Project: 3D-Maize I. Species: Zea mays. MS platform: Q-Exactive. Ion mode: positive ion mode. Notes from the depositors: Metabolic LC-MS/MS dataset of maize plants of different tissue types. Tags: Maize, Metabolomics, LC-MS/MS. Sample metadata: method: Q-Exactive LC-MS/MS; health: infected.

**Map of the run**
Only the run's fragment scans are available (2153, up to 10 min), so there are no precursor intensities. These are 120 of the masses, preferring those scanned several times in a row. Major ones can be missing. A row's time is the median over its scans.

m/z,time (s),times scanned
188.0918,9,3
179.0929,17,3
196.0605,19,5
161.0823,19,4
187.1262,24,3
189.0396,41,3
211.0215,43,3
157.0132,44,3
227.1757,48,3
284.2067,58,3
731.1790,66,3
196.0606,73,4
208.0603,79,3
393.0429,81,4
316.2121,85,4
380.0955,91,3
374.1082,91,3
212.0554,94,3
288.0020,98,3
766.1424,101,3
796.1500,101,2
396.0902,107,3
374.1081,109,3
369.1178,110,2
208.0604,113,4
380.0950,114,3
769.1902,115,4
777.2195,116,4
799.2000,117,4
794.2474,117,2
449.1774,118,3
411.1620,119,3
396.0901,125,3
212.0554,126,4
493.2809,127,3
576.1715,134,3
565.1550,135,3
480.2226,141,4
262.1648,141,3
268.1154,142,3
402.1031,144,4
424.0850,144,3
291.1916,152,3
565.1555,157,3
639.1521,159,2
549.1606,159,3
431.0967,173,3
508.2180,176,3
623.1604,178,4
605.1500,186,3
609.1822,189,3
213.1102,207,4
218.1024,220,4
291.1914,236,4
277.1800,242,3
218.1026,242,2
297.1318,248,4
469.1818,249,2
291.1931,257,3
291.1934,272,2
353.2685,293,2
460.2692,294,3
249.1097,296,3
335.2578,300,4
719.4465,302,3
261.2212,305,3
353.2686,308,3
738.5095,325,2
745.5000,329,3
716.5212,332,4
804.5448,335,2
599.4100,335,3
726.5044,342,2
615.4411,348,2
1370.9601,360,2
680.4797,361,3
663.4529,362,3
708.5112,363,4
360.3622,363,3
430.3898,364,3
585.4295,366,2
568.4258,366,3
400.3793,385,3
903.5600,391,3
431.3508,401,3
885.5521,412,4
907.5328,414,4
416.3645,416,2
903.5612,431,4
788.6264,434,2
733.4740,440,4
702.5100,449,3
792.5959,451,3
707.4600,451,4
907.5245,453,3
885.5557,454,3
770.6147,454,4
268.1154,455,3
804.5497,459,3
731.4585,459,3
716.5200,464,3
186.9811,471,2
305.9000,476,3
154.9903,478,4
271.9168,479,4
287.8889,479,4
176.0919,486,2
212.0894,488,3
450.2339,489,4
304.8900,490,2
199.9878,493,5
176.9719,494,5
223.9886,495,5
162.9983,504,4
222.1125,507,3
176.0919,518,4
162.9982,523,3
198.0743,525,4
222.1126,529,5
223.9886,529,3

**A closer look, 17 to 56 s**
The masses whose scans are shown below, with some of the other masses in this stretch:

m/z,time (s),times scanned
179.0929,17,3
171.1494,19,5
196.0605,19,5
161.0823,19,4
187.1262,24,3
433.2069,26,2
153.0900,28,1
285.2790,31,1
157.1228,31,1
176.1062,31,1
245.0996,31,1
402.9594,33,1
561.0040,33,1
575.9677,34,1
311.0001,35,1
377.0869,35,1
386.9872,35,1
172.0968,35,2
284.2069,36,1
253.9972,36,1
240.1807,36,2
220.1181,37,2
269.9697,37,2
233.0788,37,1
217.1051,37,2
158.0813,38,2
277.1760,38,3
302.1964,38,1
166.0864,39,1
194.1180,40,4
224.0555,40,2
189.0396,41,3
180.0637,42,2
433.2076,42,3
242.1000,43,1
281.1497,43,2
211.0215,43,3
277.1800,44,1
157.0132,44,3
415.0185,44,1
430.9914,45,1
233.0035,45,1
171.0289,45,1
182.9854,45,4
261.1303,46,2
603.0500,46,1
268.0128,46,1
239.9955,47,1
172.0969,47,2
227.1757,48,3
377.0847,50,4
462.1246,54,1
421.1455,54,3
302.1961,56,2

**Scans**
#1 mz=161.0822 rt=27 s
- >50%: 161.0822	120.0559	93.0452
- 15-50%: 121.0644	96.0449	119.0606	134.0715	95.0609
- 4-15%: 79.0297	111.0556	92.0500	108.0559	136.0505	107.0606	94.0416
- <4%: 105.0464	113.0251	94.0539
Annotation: Ion formula C8H9N4+; adduct and structure open. Estimated probability 1.00.
Annotated peaks:
  79.0297 C4H3N2+ (C4H6N2 lost)
  92.0500 C6H6N+ (C2H3N3 lost)
  93.0452 C5H5N2+ (C3H4N2 lost)
  95.0609 C5H7N2+ (C3H2N2 lost)
  107.0606 C6H7N2+ (C2H2N2 lost)
  108.0559 C5H6N3+ (C3H3N lost)
  119.0606 C7H7N2+ (CH2N2 lost)
  120.0559 C6H6N3+ (C2H3N lost)
  121.0644 C6H7N3+•
  134.0715 C7H8N3+ (HCN lost)
  161.0822 precursor

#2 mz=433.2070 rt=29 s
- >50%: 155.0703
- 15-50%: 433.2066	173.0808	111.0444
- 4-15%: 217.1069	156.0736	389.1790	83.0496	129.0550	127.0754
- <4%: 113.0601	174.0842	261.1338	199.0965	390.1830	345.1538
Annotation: [M+H]+ of C20H32O10; best candidate, uncertain: 1,4,7,14,17,20-hexaoxacyclohexacosane-8,13,21,26-tetrone, O=C1CCCCC(=O)OCCOCCOC(=O)CCCCC(=O)OCCOCCO1. Estimated probability 0.67. Likely class: Carboxylic acids and derivatives.
Candidates for C20H32O10 [M+H]+, with the chance of each:
  1,4,7,14,17,20-hexaoxacyclohexacosane-8,13,21,26-tetrone, O=C1CCCCC(=O)OCCOCCOC(=O)CCCCC(=O)OCCOCCO1 67%
  other 33%
Annotated peaks:
  83.0496 C5H7O+
  111.0444 C6H7O2+
  127.0754 C7H11O2+
  129.0550 C6H9O3+
  155.0703 C8H11O3+
  173.0808 C8H13O4+
  217.1069 C10H17O5+
  433.2066 precursor

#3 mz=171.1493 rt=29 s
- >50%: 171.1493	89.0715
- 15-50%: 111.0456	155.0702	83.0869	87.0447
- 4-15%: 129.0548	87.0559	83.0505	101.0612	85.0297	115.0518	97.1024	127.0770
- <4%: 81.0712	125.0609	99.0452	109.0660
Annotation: Tentative composition C9H19N2O+.

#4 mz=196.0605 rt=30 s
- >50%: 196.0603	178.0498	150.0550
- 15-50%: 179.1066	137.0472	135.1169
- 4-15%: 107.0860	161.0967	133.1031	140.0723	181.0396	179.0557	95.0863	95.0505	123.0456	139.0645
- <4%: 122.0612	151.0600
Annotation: Ion C9H10NO4+, likely [M+H]+ of C9H9NO4; structure open. Estimated probability 0.91.
Candidates for C9H9NO4 [M+H]+, with the chance of each:
  2-Hydroxy-7-methoxy-2H-1,4-benzoxazin-3(4H)-one, COc1ccc2c(c1)OC(O)C(=O)N2 37%
  other 63%
Annotated peaks:
  122.0612 C7H8NO+ (C2H2O3 lost)
  137.0472 C7H7NO2+•
  150.0550 C8H8NO2+ (CH2O2 lost)
  178.0498 C9H8NO3+ (H2O lost)
  196.0603 precursor

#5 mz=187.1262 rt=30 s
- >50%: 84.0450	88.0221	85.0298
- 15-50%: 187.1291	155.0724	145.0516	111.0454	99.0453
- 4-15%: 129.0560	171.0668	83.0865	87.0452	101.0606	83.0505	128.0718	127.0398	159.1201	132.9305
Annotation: Tentative composition C9H19N2S+. The call may need more than this one scan. Much of the strong signal is not assigned to this ion.

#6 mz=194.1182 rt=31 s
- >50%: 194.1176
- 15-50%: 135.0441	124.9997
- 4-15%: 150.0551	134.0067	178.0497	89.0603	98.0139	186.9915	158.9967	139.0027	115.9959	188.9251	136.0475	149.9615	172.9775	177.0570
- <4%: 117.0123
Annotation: Ion formula C11H16NO2+; adduct and structure open. This scan alone may not settle the call.

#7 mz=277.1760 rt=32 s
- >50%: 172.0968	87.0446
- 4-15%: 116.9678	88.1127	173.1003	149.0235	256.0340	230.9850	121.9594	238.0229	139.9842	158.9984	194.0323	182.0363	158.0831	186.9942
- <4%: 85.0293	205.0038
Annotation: Tentative composition C12H25N2O5+. Estimated probability 0.90.
Annotated peaks:
  87.0446 C4H7O2+
  88.1127 C5H14N+
  149.0235 C8H5O3+
  172.0968 C8H14NO3+

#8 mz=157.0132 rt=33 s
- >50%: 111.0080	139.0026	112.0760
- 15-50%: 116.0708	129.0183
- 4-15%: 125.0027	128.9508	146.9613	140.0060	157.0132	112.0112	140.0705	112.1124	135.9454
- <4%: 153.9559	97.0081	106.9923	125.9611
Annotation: Ion formula C6H5O5+; adduct and structure open. Estimated probability 1.00.
Annotated peaks:
  111.0080 C5H3O3+ (CH2O2 lost)
  129.0183 C5H5O4+ (CO lost)
  157.0132 precursor

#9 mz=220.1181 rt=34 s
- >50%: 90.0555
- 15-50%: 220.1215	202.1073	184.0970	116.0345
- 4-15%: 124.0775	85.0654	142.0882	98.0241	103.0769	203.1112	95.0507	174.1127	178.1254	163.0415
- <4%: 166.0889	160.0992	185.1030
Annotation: C9H17NO5, seen as [M+H]+. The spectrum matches pantothenic acid, CC(C)(CO)C(O)C(=O)NCCC(=O)O (MSI level 2). Isomers are not excluded. Class: Organooxygen compounds.
Annotated peaks:
  85.0654 C5H9O+
  90.0555 C3H8NO2+
  98.0241 C4H4NO2+
  116.0345 C4H6NO3+ (piece *C(=O)NCCC(=O)O)
  174.1127 C8H16NO3+ (CH2O2 lost)
  184.0970 C9H14NO3+ (2 H2O lost)
  202.1073 C9H16NO4+ (H2O lost)

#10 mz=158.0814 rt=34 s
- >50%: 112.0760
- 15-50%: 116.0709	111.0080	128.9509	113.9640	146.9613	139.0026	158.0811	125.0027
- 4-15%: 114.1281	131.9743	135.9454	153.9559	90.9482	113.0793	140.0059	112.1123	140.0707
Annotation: [M+H]+ of C7H11NO3; a weak lead is N-acetylproline, CC(=O)N1CCCC1C(=O)O or something close to it. Much of the strong signal is not assigned to this ion.

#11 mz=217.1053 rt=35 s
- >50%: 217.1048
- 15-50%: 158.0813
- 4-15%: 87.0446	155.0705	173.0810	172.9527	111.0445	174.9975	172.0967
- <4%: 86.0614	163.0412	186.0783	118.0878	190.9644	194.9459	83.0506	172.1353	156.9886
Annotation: Formula: undetermined. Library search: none.

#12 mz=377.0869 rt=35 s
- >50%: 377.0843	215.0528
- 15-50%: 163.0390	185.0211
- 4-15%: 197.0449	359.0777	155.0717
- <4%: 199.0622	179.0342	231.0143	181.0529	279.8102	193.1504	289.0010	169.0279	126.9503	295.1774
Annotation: Likely Chlorogenic Acid, O=C(C=Cc1ccc(O)c(O)c1)OC1CC(O)(C(=O)O)CC(O)C1O (C16H18O9, [M+Na]+). Estimated probability 0.74. Likely class: Organooxygen compounds.
Candidates for C16H18O9 [M+Na]+, with the chance of each:
  Chlorogenic Acid, O=C(C=Cc1ccc(O)c(O)c1)OC1CC(O)(C(=O)O)CC(O)C1O 74%
  Cryptochlorogenic acid, O=C(C=Cc1ccc(O)c(O)c1)OC1C(O)CC(O)(C(=O)O)CC1O 5%
  1-Caffeoylquinic acid, O=C(C=Cc1ccc(O)c(O)c1)OC1(C(=O)O)CC(O)C(O)C(O)C1 3%
  other 18%
Annotated peaks:
  163.0390 C9H7O3+ caffeoyl acylium
  179.0342 C9H7O4+ (piece *OC(=O)C=Cc1ccc(O)c(O)c1)
  185.0211 C9H6NaO3+
  197.0449 C9H9O5+
  215.0528 C7H12NaO6+
  231.0143 C8H7O8+
  377.0843 precursor

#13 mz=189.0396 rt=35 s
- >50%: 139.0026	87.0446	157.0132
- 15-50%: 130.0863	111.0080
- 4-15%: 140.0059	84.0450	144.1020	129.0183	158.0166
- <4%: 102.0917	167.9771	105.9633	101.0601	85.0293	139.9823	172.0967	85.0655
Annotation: Ion C7H9O6+, likely [M+H]+ of C7H8O6; structure open. Estimated probability 0.97.
Candidates for C7H8O6 [M+H]+, with the chance of each:
  2-(2-methoxy-2-oxoethylidene)butanedioic acid, COC(=O)C=C(CC(=O)O)C(=O)O 26%
  3-(methoxycarbonyl)pent-2-enedioic acid, COC(=O)C(=CC(=O)O)CC(=O)O 13%
  other 61%
Annotated peaks:
  87.0446 C4H7O2+
  111.0080 C5H3O3+ (C2H6O3 lost)
  129.0183 C5H5O4+ (C2H4O2 lost)
  157.0132 C6H5O5+ (CH4O lost)

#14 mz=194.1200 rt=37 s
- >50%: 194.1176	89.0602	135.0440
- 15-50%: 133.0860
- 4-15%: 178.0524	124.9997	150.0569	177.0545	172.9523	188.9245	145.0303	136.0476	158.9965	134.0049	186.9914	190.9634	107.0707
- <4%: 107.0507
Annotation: Ion formula C11H16NO2+; adduct and structure open. Estimated probability 0.92.
Annotated peaks:
  135.0440 C8H7O2+ (C3H9N lost)
  194.1176 precursor

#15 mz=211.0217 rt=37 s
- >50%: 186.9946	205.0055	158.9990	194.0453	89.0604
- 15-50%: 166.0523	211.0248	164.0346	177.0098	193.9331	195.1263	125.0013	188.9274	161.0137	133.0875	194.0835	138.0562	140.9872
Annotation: Comes out with scan 13, and together they fit one molecule, C7H8O6, as [M+H]+ there and [M+Na]+ here. The ion is then C7H8NaO6+.

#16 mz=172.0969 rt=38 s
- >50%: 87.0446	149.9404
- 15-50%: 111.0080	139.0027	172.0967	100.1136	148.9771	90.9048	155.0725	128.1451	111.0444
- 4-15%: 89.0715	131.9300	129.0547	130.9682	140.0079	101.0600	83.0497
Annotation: Ion formula C8H14NO3+; adduct and structure open. This scan alone may not settle the call. Much of the strong signal is not assigned to this ion.

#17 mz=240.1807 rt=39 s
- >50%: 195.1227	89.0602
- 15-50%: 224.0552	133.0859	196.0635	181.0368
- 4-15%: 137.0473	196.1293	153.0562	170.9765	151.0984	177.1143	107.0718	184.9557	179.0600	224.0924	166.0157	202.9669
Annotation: [M+NH4]+ of C10H22O5; best candidate, uncertain: 3,6,9,12-Tetraoxatetradecan-1-ol, CCOCCOCCOCCOCCO. This scan alone may not settle the call. Estimated probability 0.67.
Candidates for C10H22O5 [M+NH4]+, with the chance of each:
  3,6,9,12-Tetraoxatetradecan-1-ol, CCOCCOCCOCCOCCO 67%
  other 33%
Annotated peaks:
  89.0602 C4H9O2+
  195.1227 C8H19O5+ (C2H7N lost)

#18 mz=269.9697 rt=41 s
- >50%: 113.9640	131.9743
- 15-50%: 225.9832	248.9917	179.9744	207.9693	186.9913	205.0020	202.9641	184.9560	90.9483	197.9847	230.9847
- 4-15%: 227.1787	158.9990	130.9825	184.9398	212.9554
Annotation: Reads as inorganic or metal-containing ion. Estimated probability 0.80.

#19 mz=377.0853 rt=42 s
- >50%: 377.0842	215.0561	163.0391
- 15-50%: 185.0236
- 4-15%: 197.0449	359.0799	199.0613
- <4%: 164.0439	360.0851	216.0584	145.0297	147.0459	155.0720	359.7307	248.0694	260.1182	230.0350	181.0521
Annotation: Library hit: Chlorogenic Acid; C16H18O9; [M+Na]+; O=C(C=Cc1ccc(O)c(O)c1)OC1CC(O)(C(=O)O)CC(O)C1O. Class: Organic oxygen compounds > Organooxygen compounds.
Annotated peaks:
  163.0391 C9H7O3+ caffeoyl acylium
  197.0449 C9H9O5+
  215.0561 C9H11O6+
  377.0842 precursor

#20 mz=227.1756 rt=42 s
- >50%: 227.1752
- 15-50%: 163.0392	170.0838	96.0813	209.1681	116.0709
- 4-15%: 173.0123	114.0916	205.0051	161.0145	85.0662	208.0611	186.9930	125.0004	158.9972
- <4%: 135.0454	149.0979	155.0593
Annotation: Tentative composition C12H23N2O2+.

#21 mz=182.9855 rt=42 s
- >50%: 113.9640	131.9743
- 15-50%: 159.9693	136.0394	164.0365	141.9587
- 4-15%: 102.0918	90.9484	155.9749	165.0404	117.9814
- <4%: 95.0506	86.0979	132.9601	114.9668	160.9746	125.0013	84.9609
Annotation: Reads as inorganic or metal-containing ion. Estimated probability 0.80.

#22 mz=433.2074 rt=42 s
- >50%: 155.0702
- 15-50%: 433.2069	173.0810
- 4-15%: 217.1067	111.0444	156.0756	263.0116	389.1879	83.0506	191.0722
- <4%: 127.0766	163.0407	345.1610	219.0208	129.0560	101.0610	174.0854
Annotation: [2M+H]+ of C10H16O5; best candidate, uncertain: Lactone G (AA-DEG), O=C1CCCCC(=O)OCCOCCO1. Another ion of the same compound would help confirm this. Estimated probability 0.66.
Annotated peaks:
  111.0444 C6H7O2+
  155.0702 C8H11O3+
  173.0810 C8H13O4+
  217.1067 C10H17O5+
  433.2069 precursor

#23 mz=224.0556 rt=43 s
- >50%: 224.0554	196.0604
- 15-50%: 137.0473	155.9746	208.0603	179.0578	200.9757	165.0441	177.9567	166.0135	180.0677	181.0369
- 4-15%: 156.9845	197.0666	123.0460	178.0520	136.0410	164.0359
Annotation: Ion formula C10H10NO5+; adduct and structure open. This scan alone may not settle the call.

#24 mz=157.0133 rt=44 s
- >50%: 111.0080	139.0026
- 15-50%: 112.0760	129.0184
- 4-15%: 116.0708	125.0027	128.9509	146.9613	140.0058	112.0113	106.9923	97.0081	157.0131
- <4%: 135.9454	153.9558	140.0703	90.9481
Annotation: Ion formula C6H5O5+; adduct and structure open. This scan alone may not settle the call. Estimated probability 0.98.
Annotated peaks:
  111.0080 C5H3O3+ (CH2O2 lost)
  129.0184 C5H5O4+ (CO lost)
  157.0131 precursor

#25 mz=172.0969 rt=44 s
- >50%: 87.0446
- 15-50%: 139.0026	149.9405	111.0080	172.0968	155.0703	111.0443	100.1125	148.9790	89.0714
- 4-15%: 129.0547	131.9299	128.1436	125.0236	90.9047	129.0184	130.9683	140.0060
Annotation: Ion formula C8H14NO3+; adduct and structure open. This scan alone may not settle the call.

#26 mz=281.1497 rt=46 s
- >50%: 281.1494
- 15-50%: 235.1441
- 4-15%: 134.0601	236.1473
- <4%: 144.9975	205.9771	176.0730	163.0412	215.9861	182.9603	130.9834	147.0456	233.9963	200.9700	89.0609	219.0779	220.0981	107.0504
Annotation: Tentative composition C14H21N2O4+. This scan alone may not settle the call. Estimated probability 0.79.
Annotated peaks:
  134.0601 C8H8NO+
  235.1441 C13H19N2O2+ (CH2O2 lost)
  281.1494 precursor

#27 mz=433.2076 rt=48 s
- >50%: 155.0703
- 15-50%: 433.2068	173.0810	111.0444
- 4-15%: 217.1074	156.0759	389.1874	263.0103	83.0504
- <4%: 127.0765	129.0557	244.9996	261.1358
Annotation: [M+H]+ of C20H32O10; best candidate, uncertain: 1,4,7,14,17,20-hexaoxacyclohexacosane-8,13,21,26-tetrone, O=C1CCCCC(=O)OCCOCCOC(=O)CCCCC(=O)OCCOCCO1. Estimated probability 0.66. Likely class: Carboxylic acids and derivatives.
Candidates for C20H32O10 [M+H]+, with the chance of each:
  1,4,7,14,17,20-hexaoxacyclohexacosane-8,13,21,26-tetrone, O=C1CCCCC(=O)OCCOCCOC(=O)CCCCC(=O)OCCOCCO1 66%
  other 34%
Annotated peaks:
  111.0444 C6H7O2+
  155.0703 C8H11O3+
  173.0810 C8H13O4+
  217.1074 C10H17O5+
  433.2068 precursor

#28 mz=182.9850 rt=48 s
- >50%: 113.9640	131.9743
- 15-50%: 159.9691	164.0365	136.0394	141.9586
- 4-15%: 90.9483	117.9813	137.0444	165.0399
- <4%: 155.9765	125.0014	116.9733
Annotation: Reads as inorganic or metal-containing ion. Estimated probability 0.80.

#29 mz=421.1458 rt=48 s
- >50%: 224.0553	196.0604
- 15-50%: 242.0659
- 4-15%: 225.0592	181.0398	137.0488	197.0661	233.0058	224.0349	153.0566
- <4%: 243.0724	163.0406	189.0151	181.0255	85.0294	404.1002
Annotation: [M+NH4]+ of C16H21NO11; probably COc1ccc2c(c1OC)OC(OC1OC(CO)C(O)C(O)C1O)C(=O)N2O or a near isomer. Estimated probability 0.71. Likely class: Organooxygen compounds.
Annotated peaks:
  196.0604 C9H10NO4+
  224.0553 C10H10NO5+
  242.0659 C10H12NO6+

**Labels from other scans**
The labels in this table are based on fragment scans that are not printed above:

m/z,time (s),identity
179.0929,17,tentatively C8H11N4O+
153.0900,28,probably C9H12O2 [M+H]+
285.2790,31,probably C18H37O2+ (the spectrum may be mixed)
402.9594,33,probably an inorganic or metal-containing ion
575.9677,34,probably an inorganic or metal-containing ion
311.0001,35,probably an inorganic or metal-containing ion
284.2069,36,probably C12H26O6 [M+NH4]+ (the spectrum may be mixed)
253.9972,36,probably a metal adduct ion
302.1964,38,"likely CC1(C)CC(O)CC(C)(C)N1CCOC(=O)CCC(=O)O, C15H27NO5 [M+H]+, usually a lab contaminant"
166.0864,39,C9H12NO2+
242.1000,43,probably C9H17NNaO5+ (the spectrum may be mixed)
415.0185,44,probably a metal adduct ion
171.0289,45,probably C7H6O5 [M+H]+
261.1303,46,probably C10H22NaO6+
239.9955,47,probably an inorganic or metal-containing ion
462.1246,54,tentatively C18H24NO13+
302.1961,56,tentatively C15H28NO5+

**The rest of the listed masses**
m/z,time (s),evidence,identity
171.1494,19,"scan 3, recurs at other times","tentatively C9H19N2O+ (perhaps background, or a peak's tail)"
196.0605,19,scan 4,probably C9H9NO4 [M+H]+
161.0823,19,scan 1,C8H9N4+
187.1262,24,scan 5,tentatively C9H19N2S+ (the spectrum may be mixed)
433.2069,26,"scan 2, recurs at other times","tentatively 1,4,7,14,17,20-hexaoxacyclohexacosane-8,13,21,26-tetrone, C20H32O10 [M+H]+, usually a lab contaminant (perhaps background, or a peak's tail)"
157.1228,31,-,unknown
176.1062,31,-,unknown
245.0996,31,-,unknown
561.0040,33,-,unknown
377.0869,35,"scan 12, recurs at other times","likely Chlorogenic Acid, C16H18O9 [M+Na]+ (perhaps background, or a peak's tail)"
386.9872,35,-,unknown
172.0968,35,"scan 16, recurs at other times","probably C8H14NO3+ (the spectrum may be mixed) (perhaps background, or a peak's tail)"
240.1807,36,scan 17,"tentatively 3,6,9,12-Tetraoxatetradecan-1-ol, C10H22O5 [M+NH4]+, usually a lab contaminant"
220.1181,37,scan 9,"putatively pantothenic acid, C9H17NO5 [M+H]+"
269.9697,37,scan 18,probably an inorganic or metal-containing ion
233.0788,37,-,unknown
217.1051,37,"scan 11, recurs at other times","unknown (perhaps background, or a peak's tail)"
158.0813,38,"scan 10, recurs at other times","tentatively N-acetylproline or an isomer, C7H11NO3 [M+H]+ (the spectrum may be mixed) (perhaps background, or a peak's tail)"
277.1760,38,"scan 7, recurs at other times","tentatively C12H25N2O5+ (perhaps background, or a peak's tail)"
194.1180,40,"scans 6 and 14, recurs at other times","probably C11H16NO2+ (perhaps background, or a peak's tail)"
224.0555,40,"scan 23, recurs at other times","probably C10H10NO5+ (perhaps background, or a peak's tail)"
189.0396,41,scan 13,probably C7H8O6 [M+H]+
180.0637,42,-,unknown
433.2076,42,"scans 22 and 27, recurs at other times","tentatively Lactone G (AA-DEG), C10H16O5 [2M+H]+, usually a lab contaminant (perhaps background, or a peak's tail)"
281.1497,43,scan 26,tentatively C14H21N2O4+
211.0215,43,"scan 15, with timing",probably [M+Na]+ of the molecule that gives 189.0396 (C7H8O6)
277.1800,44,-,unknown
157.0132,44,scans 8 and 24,C6H5O5+
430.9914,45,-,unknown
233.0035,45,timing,probably [M+2Na-H]+ of the molecule that gives 189.0396 (C7H8O6)
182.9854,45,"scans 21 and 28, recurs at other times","probably an inorganic or metal-containing ion (perhaps background, or a peak's tail)"
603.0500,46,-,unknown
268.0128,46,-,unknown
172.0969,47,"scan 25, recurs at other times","probably C8H14NO3+ (perhaps background, or a peak's tail)"
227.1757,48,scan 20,tentatively C12H23N2O2+
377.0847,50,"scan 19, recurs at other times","putatively Chlorogenic Acid, C16H18O9 [M+Na]+ (perhaps background, or a peak's tail)"
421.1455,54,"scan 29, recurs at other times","likely COc1ccc2c(c1OC)OC(OC1OC(CO)C(O)C(O)C1O)C(=O)N2O or an isomer, C16H21NO11 [M+NH4]+ (perhaps background, or a peak's tail)"

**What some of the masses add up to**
- At 41 s, 3 masses probably come from one molecule, C7H8O6: 189.0396 [M+H]+, 211.0215 [M+Na]+ and 233.0035 [M+2Na-H]+.